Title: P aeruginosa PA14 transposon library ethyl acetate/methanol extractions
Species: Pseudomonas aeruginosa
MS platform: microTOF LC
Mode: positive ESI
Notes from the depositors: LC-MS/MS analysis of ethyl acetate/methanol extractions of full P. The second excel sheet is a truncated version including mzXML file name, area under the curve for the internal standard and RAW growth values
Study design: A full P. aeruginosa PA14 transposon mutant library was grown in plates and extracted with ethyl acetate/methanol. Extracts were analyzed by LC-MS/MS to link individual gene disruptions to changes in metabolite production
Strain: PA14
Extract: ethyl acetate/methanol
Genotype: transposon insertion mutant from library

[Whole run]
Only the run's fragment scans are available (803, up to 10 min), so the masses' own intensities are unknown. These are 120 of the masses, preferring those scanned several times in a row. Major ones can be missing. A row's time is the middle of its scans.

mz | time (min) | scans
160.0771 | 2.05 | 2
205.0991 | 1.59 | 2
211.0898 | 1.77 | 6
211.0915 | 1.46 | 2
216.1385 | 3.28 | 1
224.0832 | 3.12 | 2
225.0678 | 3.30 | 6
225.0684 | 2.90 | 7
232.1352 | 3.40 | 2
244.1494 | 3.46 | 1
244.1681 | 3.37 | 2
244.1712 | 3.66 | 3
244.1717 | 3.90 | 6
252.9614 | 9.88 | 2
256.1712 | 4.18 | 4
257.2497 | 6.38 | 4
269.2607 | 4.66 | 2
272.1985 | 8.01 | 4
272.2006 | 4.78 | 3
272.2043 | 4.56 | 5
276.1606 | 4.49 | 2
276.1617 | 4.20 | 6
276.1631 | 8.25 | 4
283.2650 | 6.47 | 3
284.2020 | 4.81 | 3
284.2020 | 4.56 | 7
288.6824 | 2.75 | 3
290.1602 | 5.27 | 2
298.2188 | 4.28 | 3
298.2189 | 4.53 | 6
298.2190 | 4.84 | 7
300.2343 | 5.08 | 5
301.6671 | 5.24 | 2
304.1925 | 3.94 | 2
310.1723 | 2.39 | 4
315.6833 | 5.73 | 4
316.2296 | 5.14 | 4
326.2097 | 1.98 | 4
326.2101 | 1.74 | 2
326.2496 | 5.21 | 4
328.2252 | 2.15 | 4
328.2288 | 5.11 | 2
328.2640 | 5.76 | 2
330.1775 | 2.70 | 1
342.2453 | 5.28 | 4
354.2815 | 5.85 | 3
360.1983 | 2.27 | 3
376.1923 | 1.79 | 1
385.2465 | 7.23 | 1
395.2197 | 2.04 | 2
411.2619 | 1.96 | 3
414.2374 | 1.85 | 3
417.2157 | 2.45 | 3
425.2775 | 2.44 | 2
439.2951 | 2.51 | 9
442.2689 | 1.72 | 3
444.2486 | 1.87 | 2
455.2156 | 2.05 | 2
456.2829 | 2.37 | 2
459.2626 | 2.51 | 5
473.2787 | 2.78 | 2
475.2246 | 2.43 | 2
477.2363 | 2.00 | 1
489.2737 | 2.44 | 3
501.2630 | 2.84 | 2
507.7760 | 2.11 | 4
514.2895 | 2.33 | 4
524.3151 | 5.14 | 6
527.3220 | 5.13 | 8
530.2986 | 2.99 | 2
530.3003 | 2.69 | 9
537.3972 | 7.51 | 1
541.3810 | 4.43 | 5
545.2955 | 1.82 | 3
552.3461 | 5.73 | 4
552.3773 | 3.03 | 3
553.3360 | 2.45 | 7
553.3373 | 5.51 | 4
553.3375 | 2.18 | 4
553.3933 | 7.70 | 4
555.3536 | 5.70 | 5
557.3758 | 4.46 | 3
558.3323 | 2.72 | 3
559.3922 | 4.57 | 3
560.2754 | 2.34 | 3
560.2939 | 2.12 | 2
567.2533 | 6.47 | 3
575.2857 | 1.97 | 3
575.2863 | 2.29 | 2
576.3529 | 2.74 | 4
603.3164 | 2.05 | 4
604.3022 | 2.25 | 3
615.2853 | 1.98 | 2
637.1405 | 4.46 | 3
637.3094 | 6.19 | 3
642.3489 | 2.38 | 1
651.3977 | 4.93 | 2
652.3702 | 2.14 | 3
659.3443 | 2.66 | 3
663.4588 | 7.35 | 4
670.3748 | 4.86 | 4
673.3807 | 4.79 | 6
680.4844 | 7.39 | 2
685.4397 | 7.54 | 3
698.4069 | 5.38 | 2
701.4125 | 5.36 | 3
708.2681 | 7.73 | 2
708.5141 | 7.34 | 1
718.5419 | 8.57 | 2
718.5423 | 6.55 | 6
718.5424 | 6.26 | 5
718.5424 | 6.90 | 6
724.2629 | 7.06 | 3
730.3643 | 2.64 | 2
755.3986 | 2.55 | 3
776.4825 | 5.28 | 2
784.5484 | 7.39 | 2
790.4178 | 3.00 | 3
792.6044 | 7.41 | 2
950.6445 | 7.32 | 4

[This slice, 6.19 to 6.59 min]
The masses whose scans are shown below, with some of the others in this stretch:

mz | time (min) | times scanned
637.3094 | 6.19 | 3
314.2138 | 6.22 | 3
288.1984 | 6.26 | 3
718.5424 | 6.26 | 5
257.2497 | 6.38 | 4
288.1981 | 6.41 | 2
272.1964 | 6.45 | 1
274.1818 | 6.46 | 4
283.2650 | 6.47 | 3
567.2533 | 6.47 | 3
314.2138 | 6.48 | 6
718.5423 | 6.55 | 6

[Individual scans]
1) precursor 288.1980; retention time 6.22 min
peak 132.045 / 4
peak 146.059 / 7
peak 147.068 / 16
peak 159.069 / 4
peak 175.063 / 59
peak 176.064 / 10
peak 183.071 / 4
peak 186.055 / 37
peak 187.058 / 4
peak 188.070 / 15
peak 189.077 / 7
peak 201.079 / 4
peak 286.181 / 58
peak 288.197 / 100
Reads as calcium adduct ion (CaC17H30N+).

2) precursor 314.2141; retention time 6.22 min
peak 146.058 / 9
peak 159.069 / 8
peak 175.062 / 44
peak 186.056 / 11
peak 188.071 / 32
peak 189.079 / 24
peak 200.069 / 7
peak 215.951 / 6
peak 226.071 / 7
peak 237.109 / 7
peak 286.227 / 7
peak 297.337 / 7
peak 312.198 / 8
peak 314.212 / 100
Tentative composition C20H28NO2+.
Candidates for C20H27NO2 [M+H]+, with the chance of each: 1-hydroxy-2-[(Z)-undec-4-enyl]quinolin-4-one, CCCCCCC=CCCCc1cc(=O)c2ccccc2n1O: 34%; 1-methoxy-3-methyl-2-[(E)-non-2-enyl]quinolin-4-one, CCCCCCC=CCc1c(C)c(=O)c2ccccc2n1OC: 6%; other: 60%
Peaks: m/z 186.056 C11H8NO2+; m/z 188.071 C11H10NO2+; m/z 200.069 C12H10NO2+; m/z 314.212 precursor

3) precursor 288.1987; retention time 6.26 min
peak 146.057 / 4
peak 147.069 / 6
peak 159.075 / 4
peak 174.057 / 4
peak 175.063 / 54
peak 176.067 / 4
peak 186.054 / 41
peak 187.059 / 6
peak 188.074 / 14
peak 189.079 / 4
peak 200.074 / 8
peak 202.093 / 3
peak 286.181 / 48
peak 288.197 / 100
Reads as calcium adduct ion (CaC17H30N+).

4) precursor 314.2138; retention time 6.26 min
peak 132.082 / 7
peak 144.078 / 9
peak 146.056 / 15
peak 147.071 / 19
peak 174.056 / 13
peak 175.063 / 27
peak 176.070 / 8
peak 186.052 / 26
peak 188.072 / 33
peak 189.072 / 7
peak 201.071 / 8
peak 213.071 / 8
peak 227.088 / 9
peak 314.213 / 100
Tentative composition C20H28NO2+.

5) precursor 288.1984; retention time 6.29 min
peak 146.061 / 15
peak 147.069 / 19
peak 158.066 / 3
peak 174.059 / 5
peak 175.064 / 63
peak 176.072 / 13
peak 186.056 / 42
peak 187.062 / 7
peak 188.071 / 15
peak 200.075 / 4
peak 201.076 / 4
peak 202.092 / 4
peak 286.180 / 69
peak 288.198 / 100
The ion is C18H26NO2+. Likely class: Quinolines and derivatives.
Peaks: m/z 146.061 C9H8NO+; m/z 176.072 C10H10NO2+; m/z 188.071 C11H10NO2+; m/z 288.198 precursor

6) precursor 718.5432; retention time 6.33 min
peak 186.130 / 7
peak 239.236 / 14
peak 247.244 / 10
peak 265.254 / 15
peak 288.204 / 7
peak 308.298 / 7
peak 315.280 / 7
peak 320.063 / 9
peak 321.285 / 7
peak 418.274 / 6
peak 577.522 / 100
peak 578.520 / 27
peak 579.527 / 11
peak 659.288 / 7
Tentative composition C39H77NO8P+. Likely class: Glycerophospholipids.
Peaks: m/z 186.130 C13H16N+; m/z 239.236 C16H31O+; m/z 247.244 C18H31+; m/z 265.254 C18H33O+; m/z 418.274 C21H41NO5P+; m/z 577.522 C37H69O4+

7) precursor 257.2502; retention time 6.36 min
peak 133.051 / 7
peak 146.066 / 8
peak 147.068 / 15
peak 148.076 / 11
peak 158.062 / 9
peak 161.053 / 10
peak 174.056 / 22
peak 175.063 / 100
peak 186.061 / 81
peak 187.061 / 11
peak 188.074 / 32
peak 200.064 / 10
Tentative composition C16H33O2+. A better scan would help confirm this. Some main peaks are unassigned, so the spectrum may be mixed.

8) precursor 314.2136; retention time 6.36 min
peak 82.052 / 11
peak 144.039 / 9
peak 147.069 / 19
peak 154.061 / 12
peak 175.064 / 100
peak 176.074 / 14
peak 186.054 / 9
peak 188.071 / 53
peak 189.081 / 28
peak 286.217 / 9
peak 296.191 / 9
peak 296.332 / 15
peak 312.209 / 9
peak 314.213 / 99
Tentative composition C20H28NO2+. Likely class: Quinolines and derivatives.
Candidates for C20H27NO2 [M+H]+, with the chance of each: 1-hydroxy-2-[(Z)-undec-4-enyl]quinolin-4-one, CCCCCCC=CCCCc1cc(=O)c2ccccc2n1O: 16%; other: 84%
Peaks: m/z 186.054 C11H8NO2+; m/z 188.071 C11H10NO2+; m/z 286.217 C19H28NO+

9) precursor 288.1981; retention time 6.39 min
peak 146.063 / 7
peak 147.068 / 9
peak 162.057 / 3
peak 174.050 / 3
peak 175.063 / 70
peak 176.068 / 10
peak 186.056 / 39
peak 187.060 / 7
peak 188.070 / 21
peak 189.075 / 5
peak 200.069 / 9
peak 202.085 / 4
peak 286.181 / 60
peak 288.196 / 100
Reads as calcium adduct ion (CaC17H30N+).

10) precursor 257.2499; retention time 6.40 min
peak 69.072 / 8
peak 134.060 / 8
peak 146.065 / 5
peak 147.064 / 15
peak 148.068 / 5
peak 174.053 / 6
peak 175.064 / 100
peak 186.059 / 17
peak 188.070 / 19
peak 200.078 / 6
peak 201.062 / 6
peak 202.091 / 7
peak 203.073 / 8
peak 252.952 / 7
Tentative composition C16H33O2+. A better scan would help confirm this. Some main peaks are unassigned, so the spectrum may be mixed.

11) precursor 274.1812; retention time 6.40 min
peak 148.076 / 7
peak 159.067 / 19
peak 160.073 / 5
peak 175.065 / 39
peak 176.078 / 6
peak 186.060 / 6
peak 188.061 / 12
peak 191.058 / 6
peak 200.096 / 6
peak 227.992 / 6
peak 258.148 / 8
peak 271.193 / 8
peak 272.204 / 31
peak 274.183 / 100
The ion is C17H24NO2+. A better scan would help confirm this.

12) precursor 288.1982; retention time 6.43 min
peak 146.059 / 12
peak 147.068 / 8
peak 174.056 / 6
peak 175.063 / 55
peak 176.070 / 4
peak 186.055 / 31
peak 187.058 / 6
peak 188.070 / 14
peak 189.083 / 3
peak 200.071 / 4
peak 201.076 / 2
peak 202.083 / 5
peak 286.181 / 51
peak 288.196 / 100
Reads as calcium adduct ion (CaC17H30N+).

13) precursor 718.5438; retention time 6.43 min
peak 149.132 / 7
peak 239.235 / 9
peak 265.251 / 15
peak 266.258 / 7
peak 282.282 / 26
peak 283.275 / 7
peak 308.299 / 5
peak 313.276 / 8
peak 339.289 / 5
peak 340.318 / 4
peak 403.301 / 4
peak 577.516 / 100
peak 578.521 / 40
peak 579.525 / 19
The ion is C39H77NO8P+. Likely class: Glycerophospholipids. A better scan would help confirm this.
Peaks: m/z 149.132 C11H17+; m/z 239.235 C16H31O+; m/z 265.251 C18H33O+; m/z 282.282 C18H36NO+; m/z 313.276 C19H37O3+; m/z 339.289 C21H39O3+; m/z 340.318 C21H42NO2+; m/z 577.516 C37H69O4+

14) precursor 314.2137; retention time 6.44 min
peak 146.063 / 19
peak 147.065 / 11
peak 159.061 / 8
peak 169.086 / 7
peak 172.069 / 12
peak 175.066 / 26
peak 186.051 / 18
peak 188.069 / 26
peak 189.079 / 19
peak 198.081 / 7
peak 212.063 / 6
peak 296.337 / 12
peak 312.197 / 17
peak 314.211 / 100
Tentative composition C20H28NO2+. A better scan would help confirm this.

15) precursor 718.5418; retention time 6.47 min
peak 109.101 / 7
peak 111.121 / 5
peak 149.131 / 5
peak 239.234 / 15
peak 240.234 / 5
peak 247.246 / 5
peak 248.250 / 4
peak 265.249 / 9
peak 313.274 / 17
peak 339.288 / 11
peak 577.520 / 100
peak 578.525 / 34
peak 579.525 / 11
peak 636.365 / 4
Likely formula C39H76NO8P ([M+H]+, ion C39H77NO8P+). Likely class: Glycerophospholipids.
Peaks: m/z 109.101 C8H13+; m/z 149.131 C11H17+; m/z 239.234 C16H31O+; m/z 240.234 C15H30NO+; m/z 313.274 C19H37O3+; m/z 339.288 C21H39O3+; m/z 577.520 C37H69O4+

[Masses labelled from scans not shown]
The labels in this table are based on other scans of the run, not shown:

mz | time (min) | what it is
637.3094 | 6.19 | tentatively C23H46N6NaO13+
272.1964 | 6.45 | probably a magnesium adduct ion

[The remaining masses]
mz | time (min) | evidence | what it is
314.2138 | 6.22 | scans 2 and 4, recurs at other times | tentatively C20H28NO2+ (perhaps background, or a peak's tail)
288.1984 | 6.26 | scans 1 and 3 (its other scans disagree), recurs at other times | probably a calcium adduct ion (perhaps background, or a peak's tail)
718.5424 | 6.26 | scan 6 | tentatively C39H77NO8P+
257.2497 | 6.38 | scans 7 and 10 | tentatively C16H33O2+ (the spectrum may be mixed)
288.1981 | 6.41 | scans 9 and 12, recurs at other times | probably a calcium adduct ion (perhaps background, or a peak's tail)
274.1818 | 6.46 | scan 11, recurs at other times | probably C17H24NO2+ (perhaps background, or a peak's tail)
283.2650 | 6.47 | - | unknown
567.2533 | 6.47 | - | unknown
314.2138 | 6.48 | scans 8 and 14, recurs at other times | tentatively C20H28NO2+ (perhaps background, or a peak's tail)
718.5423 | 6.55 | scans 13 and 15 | probably C39H76NO8P [M+H]+